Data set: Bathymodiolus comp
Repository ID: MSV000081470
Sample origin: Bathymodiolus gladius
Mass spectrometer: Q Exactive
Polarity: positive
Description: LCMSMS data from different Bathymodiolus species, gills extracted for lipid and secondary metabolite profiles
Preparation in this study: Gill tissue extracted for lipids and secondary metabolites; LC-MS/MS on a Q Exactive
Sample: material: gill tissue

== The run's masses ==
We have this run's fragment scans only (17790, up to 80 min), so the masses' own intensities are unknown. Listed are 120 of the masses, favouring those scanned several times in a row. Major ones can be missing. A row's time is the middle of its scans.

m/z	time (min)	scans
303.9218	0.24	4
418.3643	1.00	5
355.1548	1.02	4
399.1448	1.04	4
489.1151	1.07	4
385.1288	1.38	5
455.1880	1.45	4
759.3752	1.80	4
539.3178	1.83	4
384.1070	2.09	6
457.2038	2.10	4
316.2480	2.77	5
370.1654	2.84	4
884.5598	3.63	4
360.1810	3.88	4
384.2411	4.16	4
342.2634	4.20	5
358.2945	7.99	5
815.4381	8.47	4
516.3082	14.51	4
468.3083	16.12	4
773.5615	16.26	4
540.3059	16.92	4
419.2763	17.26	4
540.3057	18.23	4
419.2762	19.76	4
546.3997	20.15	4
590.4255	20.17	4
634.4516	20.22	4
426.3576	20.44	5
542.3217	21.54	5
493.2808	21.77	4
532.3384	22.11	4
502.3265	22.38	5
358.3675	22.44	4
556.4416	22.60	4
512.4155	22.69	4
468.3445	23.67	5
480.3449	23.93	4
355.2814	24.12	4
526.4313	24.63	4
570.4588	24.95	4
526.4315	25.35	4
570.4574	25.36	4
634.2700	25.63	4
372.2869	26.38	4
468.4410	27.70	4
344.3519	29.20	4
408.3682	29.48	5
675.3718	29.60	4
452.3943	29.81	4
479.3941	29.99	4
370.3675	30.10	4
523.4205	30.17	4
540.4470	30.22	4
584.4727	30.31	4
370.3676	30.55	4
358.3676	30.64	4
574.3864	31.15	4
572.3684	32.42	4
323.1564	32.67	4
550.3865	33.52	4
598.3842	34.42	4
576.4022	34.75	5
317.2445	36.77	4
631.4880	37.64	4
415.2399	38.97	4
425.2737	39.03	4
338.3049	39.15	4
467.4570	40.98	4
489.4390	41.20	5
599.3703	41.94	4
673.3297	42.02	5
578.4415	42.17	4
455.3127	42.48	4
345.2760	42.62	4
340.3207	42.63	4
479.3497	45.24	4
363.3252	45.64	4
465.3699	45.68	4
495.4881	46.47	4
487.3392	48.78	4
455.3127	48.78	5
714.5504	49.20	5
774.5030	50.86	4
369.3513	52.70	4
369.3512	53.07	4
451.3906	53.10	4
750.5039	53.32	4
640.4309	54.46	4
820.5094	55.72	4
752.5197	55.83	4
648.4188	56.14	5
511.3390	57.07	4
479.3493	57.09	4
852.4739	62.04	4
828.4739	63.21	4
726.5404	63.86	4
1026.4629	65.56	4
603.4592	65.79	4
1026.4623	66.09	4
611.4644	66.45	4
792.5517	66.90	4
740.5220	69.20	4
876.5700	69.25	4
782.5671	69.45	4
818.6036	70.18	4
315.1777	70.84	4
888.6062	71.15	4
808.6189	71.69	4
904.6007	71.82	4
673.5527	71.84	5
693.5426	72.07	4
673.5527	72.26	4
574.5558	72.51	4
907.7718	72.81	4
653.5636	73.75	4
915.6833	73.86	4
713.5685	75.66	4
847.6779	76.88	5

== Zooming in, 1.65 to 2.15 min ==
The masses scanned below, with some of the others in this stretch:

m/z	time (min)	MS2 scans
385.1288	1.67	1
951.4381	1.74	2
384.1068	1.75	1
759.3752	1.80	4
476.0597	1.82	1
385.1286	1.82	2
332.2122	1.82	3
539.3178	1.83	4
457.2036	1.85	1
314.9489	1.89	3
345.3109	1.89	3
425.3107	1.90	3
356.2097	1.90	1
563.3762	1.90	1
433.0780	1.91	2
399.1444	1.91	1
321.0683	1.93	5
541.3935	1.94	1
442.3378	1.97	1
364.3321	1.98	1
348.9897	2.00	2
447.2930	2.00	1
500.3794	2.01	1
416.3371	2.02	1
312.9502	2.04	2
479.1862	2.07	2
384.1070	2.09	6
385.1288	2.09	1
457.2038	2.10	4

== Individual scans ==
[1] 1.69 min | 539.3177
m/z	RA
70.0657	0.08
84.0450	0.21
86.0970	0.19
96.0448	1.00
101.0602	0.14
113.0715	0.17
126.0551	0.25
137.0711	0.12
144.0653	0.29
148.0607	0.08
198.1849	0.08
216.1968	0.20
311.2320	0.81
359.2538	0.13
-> Fragments with one fitting formula: 148.0607 C5H10NO4+, 137.0711 C7H9N2O+, 126.0551 C6H8NO2+, 113.0715 C5H9N2O+, 101.0602 C5H9O2+, 96.0448 C5H6NO+, 86.0970 C5H12N+, 84.0450 C4H6NO+, 70.0657 C4H8N+. Commonly read as 86.0970 (leucine or isoleucine immonium), 84.0450 (glutamate or glutamine fragment), though other structures fit. No confident formula. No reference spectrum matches.

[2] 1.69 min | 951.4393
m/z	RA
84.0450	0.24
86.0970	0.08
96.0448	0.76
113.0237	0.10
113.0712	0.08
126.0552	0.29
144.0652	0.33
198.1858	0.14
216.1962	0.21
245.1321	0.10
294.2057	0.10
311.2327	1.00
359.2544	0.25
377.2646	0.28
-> Fragments with one fitting formula: 126.0552 C6H8NO2+, 113.0712 C5H9N2O+, 113.0237 C5H5O3+, 96.0448 C5H6NO+, 86.0970 C5H12N+, 84.0450 C4H6NO+. Commonly read as 84.0450 (glutamate or glutamine fragment), though other structures fit. No confident formula. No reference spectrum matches.

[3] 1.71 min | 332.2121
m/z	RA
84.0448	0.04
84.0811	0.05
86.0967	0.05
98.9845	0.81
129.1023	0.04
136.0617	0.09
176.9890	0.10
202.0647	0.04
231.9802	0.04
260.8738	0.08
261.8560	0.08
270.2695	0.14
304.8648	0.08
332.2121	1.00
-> Fragments with one fitting formula: 86.0967 C5H12N+, 84.0811 C5H10N+. No confident formula. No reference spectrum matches.

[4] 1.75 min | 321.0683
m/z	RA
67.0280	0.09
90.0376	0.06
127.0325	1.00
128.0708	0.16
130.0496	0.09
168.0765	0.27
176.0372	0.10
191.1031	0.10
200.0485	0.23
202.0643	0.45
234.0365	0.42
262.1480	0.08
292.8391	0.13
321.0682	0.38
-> C10H17N4O4S2+; most likely C10H16N4O4S2 as [M+H]+. No structure assigned. Class: Carboxylic acids and derivatives.
Fragment ions:
321.0682: precursor
234.0365: C7H12N3O2S2+ loss of C3H5NO2
202.0643: C7H12N3O2S+ loss of C3H5NO2S
200.0485: C7H10N3O2S+ loss of C3H7NO2S
191.1031: C7H15N2O4+ loss of C3H2N2S2
176.0372: C6H10NO3S+ loss of C4H7N3OS
168.0765: C7H10N3O2+ loss of C3H7NO2S2
130.0496: C5H8NO3+ loss of C5H9N3OS2
128.0708: C6H10NO2+ loss of C4H7N3O2S2
127.0325: C5H7N2S+ loss of C5H10N2O4S
90.0376: C3H8NS+
Structure candidates for C10H16N4O4S2 [M+H]+, most likely first:
Cn1cnc(SSCC(N)C(=O)O)c1CC(N)C(=O)O (in silico) 0.21
other 0.79

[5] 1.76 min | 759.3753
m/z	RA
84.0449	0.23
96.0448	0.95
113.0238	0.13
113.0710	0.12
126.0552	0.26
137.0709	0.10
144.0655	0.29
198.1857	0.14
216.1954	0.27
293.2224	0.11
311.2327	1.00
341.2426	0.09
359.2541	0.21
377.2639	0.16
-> Fragments with one fitting formula: 144.0655 C6H10NO3+, 137.0709 C7H9N2O+, 126.0552 C6H8NO2+, 113.0710 C5H9N2O+, 113.0238 C5H5O3+, 96.0448 C5H6NO+, 84.0449 C4H6NO+. Commonly read as 84.0449 (glutamate or glutamine fragment), though other structures fit. No confident formula. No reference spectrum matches.

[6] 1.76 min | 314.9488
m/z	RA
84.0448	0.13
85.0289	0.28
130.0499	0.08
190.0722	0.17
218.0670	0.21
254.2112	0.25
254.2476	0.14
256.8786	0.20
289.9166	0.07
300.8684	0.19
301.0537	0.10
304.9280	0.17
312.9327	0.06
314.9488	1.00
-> Fragments with one fitting formula: 85.0289 C4H5O2+, 84.0448 C4H6NO+. Commonly read as 84.0448 (glutamate or glutamine fragment), though other structures fit. No confident formula. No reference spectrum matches.

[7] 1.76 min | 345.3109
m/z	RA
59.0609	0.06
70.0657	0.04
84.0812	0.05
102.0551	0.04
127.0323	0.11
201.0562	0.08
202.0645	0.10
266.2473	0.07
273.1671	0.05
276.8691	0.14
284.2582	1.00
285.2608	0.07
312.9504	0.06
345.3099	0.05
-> Best ion formula, uncertain: C19H41N2O3+. A better scan would help confirm this.
Fragment ions:
345.3099: precursor
284.2582: C17H34NO2+ loss of C2H7NO
102.0551: C4H8NO2+
84.0812: C5H10N+
70.0657: C4H8N+
59.0609: C2H7N2+

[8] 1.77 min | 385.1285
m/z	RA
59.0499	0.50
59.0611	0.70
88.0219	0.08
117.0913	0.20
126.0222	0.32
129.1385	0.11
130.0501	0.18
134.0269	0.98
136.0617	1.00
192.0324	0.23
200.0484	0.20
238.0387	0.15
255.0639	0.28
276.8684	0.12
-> [M+H]+ of C14H20N6O5S; best candidate, uncertain: S-adenosylhomocysteine, Nc1ncnc2c1ncn2C1OC(CSCCC(N)C(=O)O)C(O)C1O. Class: 5'-deoxyribonucleosides.
Fragment ions:
134.0269: C4H8NO2S+
130.0501: C5H8NO3+
129.1385: C7H17N2+
126.0222: C2H8NO3S+
117.0913: C6H13O2+
88.0219: C3H6NS+
59.0611: C2H7N2+
59.0499: C3H7O+
Structure candidates for C14H20N6O5S [M+H]+, most likely first:
S-adenosylhomocysteine, Nc1ncnc2c1ncn2C1OC(CSCCC(N)C(=O)O)C(O)C1O 0.65
Nc1ncnc2c1ncn2C1OC(C(O)SCCC(N)C(=O)O)CC1O 0.03
other 0.32

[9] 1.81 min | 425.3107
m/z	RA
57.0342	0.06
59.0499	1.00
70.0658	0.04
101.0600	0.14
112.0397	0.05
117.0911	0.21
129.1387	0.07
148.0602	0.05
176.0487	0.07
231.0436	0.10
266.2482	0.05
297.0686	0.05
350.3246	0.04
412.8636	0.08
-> Likely PPG (7), CC(O)COC(C)COC(C)COC(C)COC(C)COC(C)COC(C)CO or a close isomer (C21H44O8, [M+H]+). Class: Organooxygen compounds.
Fragment ions:
117.0911: C6H13O2+
101.0600: C5H9O2+
59.0499: C3H7O+
57.0342: C3H5O+
Structure candidates for C21H44O8 [M+H]+, most likely first:
PPG (7), CC(O)COC(C)COC(C)COC(C)COC(C)COC(C)COC(C)CO 0.49
CC(O)COCC(C)OCC(C)OCC(C)OCC(C)OCC(C)OCC(C)O 0.06
other 0.45

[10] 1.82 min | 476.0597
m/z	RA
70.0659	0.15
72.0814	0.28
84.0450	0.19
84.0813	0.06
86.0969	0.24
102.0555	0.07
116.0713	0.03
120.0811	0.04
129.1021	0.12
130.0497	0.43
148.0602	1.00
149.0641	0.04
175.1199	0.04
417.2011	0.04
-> Fragments with one fitting formula: 130.0497 C5H8NO3+, 129.1021 C6H13N2O+, 102.0555 C4H8NO2+, 86.0969 C5H12N+, 84.0813 C5H10N+, 84.0450 C4H6NO+, 72.0814 C4H10N+, 70.0659 C4H8N+. Commonly read as 86.0969 (leucine or isoleucine immonium), 84.0450 (glutamate or glutamine fragment), 70.0659 (proline immonium), though other structures fit. No confident formula. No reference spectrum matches.

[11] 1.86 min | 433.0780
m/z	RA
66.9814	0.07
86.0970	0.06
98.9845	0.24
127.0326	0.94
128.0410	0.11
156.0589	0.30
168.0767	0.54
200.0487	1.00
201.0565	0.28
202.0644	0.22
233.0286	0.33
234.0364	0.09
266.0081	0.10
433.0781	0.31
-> C14H21N6O4S3+; most likely C14H20N6O4S3 as [M+H]+. No structure assigned.
Fragment ions:
433.0781: precursor
234.0364: C7H12N3O2S2+ loss of C7H9N3O2S
202.0644: C7H12N3O2S+
200.0487: C7H10N3O2S+
168.0767: C7H10N3O2+
156.0589: C6H10N3S+
127.0326: C5H7N2S+
86.0970: C5H12N+
Structure candidates for C14H20N6O4S3 [M+H]+, most likely first:
Cn1cnc(SSSc2ncn(C)c2CC(N)C(=O)O)c1CC(N)C(=O)O (in silico) 0.19
other 0.81

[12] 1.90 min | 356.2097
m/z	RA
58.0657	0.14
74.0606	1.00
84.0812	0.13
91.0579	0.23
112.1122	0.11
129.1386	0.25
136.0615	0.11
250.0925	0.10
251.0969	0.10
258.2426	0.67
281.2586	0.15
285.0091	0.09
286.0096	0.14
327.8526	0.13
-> Fragments with one fitting formula: 129.1386 C7H17N2+, 112.1122 C7H14N+, 84.0812 C5H10N+, 74.0606 C3H8NO+, 58.0657 C3H8N+. No confident formula. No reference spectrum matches.

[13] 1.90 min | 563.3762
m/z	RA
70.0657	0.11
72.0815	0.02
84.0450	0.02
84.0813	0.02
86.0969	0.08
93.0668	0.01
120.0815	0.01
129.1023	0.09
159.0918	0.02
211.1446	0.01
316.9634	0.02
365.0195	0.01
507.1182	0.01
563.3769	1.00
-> Fragments with one fitting formula: 159.0918 C10H11N2+, 129.1023 C6H13N2O+, 120.0815 C8H10N+, 86.0969 C5H12N+, 84.0813 C5H10N+, 84.0450 C4H6NO+, 72.0815 C4H10N+, 70.0657 C4H8N+. Commonly read as 159.0918 (tryptophan immonium), 86.0969 (leucine or isoleucine immonium), 84.0813 (lysine or pipecolate immonium), though other structures fit. No confident formula. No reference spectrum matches.

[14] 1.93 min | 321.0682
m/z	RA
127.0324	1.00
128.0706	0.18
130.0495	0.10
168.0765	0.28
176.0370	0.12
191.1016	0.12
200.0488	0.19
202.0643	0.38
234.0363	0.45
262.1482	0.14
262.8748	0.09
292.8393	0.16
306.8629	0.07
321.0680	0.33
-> C10H17N4O4S2+; most likely C10H16N4O4S2 as [M+H]+. No structure assigned. Class: Carboxylic acids and derivatives.
Fragment ions:
321.0680: precursor
234.0363: C7H12N3O2S2+ loss of C3H5NO2
202.0643: C7H12N3O2S+ loss of C3H5NO2S
200.0488: C7H10N3O2S+ loss of C3H7NO2S
168.0765: C7H10N3O2+ loss of C3H7NO2S2
130.0495: C5H8NO3+ loss of C5H9N3OS2
128.0706: C6H10NO2+ loss of C4H7N3O2S2
127.0324: C5H7N2S+ loss of C5H10N2O4S
Structure candidates for C10H16N4O4S2 [M+H]+, most likely first:
Cn1cnc(SSCC(N)C(=O)O)c1CC(N)C(=O)O (in silico) 0.21
other 0.79

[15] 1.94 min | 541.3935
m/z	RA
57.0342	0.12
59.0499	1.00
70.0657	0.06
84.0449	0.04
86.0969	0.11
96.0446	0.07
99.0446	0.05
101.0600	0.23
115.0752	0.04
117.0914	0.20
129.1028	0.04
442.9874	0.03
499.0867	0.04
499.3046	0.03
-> Fragments with one fitting formula: 117.0914 C6H13O2+, 101.0600 C5H9O2+, 99.0446 C5H7O2+, 96.0446 C5H6NO+, 86.0969 C5H12N+, 70.0657 C4H8N+. No confident formula. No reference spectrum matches.

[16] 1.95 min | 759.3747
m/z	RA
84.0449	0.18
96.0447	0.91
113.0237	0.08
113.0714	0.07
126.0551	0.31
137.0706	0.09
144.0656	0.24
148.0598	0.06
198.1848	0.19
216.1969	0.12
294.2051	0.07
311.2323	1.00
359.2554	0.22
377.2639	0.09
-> Fragments with one fitting formula: 144.0656 C6H10NO3+, 126.0551 C6H8NO2+, 113.0714 C5H9N2O+, 113.0237 C5H5O3+, 96.0447 C5H6NO+, 84.0449 C4H6NO+. Commonly read as 84.0449 (glutamate or glutamine fragment), though other structures fit. No confident formula. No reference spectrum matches.

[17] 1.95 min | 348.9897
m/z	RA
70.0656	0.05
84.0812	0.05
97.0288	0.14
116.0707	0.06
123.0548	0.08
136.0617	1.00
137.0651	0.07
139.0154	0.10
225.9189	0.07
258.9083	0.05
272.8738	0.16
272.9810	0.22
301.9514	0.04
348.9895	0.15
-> The ion is C9H18Cl3NaO4P+. A better scan would help confirm this.

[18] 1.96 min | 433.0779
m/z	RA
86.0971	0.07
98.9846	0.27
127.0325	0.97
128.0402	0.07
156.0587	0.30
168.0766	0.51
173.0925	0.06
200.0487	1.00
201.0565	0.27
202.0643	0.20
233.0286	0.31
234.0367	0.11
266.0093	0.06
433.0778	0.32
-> C14H21N6O4S3+; most likely C14H20N6O4S3 as [M+H]+. No structure assigned.
Fragment ions:
433.0778: precursor
266.0093: C7H12N3O2S3+ loss of C7H9N3O2
234.0367: C7H12N3O2S2+ loss of C7H9N3O2S
202.0643: C7H12N3O2S+
200.0487: C7H10N3O2S+
173.0925: C7H13N2O3+
168.0766: C7H10N3O2+
156.0587: C6H10N3S+
127.0325: C5H7N2S+
86.0971: C5H12N+
Structure candidates for C14H20N6O4S3 [M+H]+, most likely first:
Cn1cnc(SSSc2ncn(C)c2CC(N)C(=O)O)c1CC(N)C(=O)O (in silico) 0.19
other 0.81

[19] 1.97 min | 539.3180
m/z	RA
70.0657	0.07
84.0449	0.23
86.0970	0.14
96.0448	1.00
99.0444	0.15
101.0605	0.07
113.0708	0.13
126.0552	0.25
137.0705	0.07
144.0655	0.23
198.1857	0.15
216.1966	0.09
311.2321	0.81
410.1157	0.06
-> Fragments with one fitting formula: 144.0655 C6H10NO3+, 126.0552 C6H8NO2+, 113.0708 C5H9N2O+, 101.0605 C5H9O2+, 99.0444 C5H7O2+, 96.0448 C5H6NO+, 86.0970 C5H12N+, 84.0449 C4H6NO+, 70.0657 C4H8N+. Commonly read as 84.0449 (glutamate or glutamine fragment), though other structures fit. Tentative formulas, best first: C25H43N6O7+, score 0.12. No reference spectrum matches.

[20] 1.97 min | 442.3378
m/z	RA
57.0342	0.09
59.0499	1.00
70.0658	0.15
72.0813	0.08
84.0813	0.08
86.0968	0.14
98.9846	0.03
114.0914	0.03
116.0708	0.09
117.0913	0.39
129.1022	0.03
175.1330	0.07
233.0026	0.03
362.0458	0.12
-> Likely PPG (7), CC(O)COC(C)COC(C)COC(C)COC(C)COC(C)COC(C)CO (C21H44O8, [M+NH4]+). Class: Organooxygen compounds.
Fragment ions:
175.1330: C9H19O3+
117.0913: C6H13O2+
59.0499: C3H7O+
57.0342: C3H5O+
Structure candidates for C21H44O8 [M+NH4]+, most likely first:
PPG (7), CC(O)COC(C)COC(C)COC(C)COC(C)COC(C)COC(C)CO 0.73
other 0.27

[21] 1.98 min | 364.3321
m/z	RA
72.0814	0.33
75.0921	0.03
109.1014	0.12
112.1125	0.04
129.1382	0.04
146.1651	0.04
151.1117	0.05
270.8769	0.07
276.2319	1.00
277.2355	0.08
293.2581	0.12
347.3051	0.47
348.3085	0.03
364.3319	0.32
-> C22H42N3O+; most likely C22H41N3O as [M+H]+. No structure assigned.

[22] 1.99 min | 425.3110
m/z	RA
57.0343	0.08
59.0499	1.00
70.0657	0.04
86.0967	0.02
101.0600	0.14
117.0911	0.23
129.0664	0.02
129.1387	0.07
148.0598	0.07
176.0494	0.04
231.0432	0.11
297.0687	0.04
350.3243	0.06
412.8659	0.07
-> Likely PPG (7), CC(O)COC(C)COC(C)COC(C)COC(C)COC(C)COC(C)CO or a close isomer (C21H44O8, [M+H]+). Class: Organooxygen compounds.
Fragment ions:
117.0911: C6H13O2+
101.0600: C5H9O2+
59.0499: C3H7O+
57.0343: C3H5O+
Structure candidates for C21H44O8 [M+H]+, most likely first:
PPG (7), CC(O)COC(C)COC(C)COC(C)COC(C)COC(C)COC(C)CO 0.49
CC(O)COCC(C)OCC(C)OCC(C)OCC(C)OCC(C)OCC(C)O 0.06
other 0.45

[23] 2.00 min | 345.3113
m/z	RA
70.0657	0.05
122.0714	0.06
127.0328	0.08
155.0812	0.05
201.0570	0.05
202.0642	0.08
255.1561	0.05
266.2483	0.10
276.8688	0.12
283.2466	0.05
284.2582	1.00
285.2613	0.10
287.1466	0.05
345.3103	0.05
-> Best ion formula, uncertain: C19H41N2O3+. A better scan would help confirm this.
Fragment ions:
345.3103: precursor
284.2582: C17H34NO2+ loss of C2H7NO
266.2483: C17H32NO+
70.0657: C4H8N+

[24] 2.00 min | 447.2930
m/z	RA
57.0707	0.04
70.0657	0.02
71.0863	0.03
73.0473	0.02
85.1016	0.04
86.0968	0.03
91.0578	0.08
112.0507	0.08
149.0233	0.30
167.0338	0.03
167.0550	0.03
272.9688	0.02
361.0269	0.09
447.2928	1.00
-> The ion is C21H44NaO8+. Another ion of the same compound would help confirm this.

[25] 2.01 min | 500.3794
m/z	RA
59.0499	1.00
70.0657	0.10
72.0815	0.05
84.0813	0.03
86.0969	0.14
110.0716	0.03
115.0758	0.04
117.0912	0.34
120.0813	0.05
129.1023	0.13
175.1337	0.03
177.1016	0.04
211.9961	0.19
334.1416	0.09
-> [M+NH4]+ of C24H50O9; best candidate, uncertain: PPG (8), CC(O)COC(C)COC(C)COC(C)COC(C)COC(C)COC(C)COC(C)CO.
Fragment ions:
117.0912: C6H13O2+
59.0499: C3H7O+
Structure candidates for C24H50O9 [M+NH4]+, most likely first:
PPG (8), CC(O)COC(C)COC(C)COC(C)COC(C)COC(C)COC(C)COC(C)CO 0.59
CC(O)COC(C)COC(C)COC(C)COCC(C)OCC(C)OCC(C)OCC(C)O 0.06
other 0.35

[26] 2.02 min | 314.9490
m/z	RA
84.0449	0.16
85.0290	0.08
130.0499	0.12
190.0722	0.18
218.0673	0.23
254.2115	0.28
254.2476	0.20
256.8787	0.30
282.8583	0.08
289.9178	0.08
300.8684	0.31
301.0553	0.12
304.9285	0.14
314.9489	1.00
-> Fragments with one fitting formula: 85.0290 C4H5O2+, 84.0449 C4H6NO+. Commonly read as 84.0449 (glutamate or glutamine fragment), though other structures fit. No confident formula. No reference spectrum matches.

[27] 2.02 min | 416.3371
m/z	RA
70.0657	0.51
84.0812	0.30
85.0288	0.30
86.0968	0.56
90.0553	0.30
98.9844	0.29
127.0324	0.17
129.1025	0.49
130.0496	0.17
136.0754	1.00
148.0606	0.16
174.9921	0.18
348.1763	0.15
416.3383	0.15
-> Fragments with one fitting formula: 148.0606 C5H10NO4+, 129.1025 C6H13N2O+, 90.0553 C3H8NO2+, 86.0968 C5H12N+, 85.0288 C4H5O2+, 84.0812 C5H10N+, 70.0657 C4H8N+. Commonly read as 86.0968 (leucine or isoleucine immonium), 84.0812 (lysine or pipecolate immonium), 70.0657 (proline immonium), though other structures fit. No confident formula. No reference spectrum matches.

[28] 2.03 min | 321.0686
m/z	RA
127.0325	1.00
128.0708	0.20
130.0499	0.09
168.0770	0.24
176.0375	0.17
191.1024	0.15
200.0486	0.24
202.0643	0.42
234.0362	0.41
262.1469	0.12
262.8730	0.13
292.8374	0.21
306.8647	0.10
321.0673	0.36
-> C10H17N4O4S2+; most likely C10H16N4O4S2 as [M+H]+. No structure assigned.
Fragment ions:
321.0673: precursor
234.0362: C7H12N3O2S2+ loss of C3H5NO2
202.0643: C7H12N3O2S+ loss of C3H5NO2S
200.0486: C7H10N3O2S+ loss of C3H7NO2S
191.1024: C7H15N2O4+ loss of C3H2N2S2
176.0375: C6H10NO3S+ loss of C4H7N3OS
168.0770: C7H10N3O2+ loss of C3H7NO2S2
130.0499: C5H8NO3+ loss of C5H9N3OS2
128.0708: C6H10NO2+ loss of C4H7N3O2S2
127.0325: C5H7N2S+ loss of C5H10N2O4S
Structure candidates for C10H16N4O4S2 [M+H]+, most likely first:
Cn1cnc(SSCC(N)C(=O)O)c1CC(N)C(=O)O (in silico) 0.21
other 0.79

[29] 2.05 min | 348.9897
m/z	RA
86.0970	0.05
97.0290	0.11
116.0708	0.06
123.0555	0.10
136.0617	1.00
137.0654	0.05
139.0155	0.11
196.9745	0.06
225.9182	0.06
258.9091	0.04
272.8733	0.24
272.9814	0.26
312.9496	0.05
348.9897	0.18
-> The ion is C9H18Cl3NaO4P+. A better scan would help confirm this.

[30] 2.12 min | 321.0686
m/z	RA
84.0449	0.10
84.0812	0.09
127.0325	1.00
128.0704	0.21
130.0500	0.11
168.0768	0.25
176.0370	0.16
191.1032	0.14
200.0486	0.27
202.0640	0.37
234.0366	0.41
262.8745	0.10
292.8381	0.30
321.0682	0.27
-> C10H17N4O4S2+; most likely C10H16N4O4S2 as [M+H]+. No structure assigned.
Fragment ions:
321.0682: precursor
234.0366: C7H12N3O2S2+ loss of C3H5NO2
200.0486: C7H10N3O2S+ loss of C3H7NO2S
191.1032: C7H15N2O4+ loss of C3H2N2S2
168.0768: C7H10N3O2+ loss of C3H7NO2S2
130.0500: C5H8NO3+ loss of C5H9N3OS2
128.0704: C6H10NO2+ loss of C4H7N3O2S2
127.0325: C5H7N2S+ loss of C5H10N2O4S
84.0812: C5H10N+
84.0449: C4H6NO+
Structure candidates for C10H16N4O4S2 [M+H]+, most likely first:
Cn1cnc(SSCC(N)C(=O)O)c1CC(N)C(=O)O (in silico) 0.21
other 0.79

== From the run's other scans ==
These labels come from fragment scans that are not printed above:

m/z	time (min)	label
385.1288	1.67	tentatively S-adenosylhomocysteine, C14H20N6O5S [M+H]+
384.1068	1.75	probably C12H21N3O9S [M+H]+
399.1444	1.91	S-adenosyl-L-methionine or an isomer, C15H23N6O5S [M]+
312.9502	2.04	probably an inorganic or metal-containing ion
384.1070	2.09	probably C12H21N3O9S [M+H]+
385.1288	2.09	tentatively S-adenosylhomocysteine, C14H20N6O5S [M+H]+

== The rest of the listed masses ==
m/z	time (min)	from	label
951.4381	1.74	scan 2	no label
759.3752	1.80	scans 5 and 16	no label
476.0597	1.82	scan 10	no label
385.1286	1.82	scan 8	tentatively S-adenosylhomocysteine, C14H20N6O5S [M+H]+
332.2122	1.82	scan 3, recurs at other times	no label (perhaps background, or a peak's tail)
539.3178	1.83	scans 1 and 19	no label
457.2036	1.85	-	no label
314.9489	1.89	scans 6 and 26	no label
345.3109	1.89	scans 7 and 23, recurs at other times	tentatively C19H41N2O3+ (perhaps background, or a peak's tail)
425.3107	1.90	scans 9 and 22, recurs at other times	likely PPG (7) or an isomer, C21H44O8 [M+H]+, usually a lab contaminant (perhaps background, or a peak's tail)
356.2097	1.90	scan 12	no label
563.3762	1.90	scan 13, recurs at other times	no label (perhaps background, or a peak's tail)
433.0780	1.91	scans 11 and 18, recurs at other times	probably C14H20N6O4S3 [M+H]+ (perhaps background, or a peak's tail)
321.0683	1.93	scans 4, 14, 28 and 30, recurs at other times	probably C10H16N4O4S2 [M+H]+ (perhaps background, or a peak's tail)
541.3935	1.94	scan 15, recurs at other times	no label (perhaps background, or a peak's tail)
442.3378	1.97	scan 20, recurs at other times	likely PPG (7), C21H44O8 [M+NH4]+, usually a lab contaminant (perhaps background, or a peak's tail)
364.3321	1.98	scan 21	probably C22H41N3O [M+H]+
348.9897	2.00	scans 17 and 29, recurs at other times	probably C9H18Cl3NaO4P+ (perhaps background, or a peak's tail)
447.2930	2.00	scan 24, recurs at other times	probably C21H44NaO8+ (perhaps background, or a peak's tail)
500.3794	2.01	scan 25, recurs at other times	tentatively PPG (8), C24H50O9 [M+NH4]+, usually a lab contaminant (perhaps background, or a peak's tail)
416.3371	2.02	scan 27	no label
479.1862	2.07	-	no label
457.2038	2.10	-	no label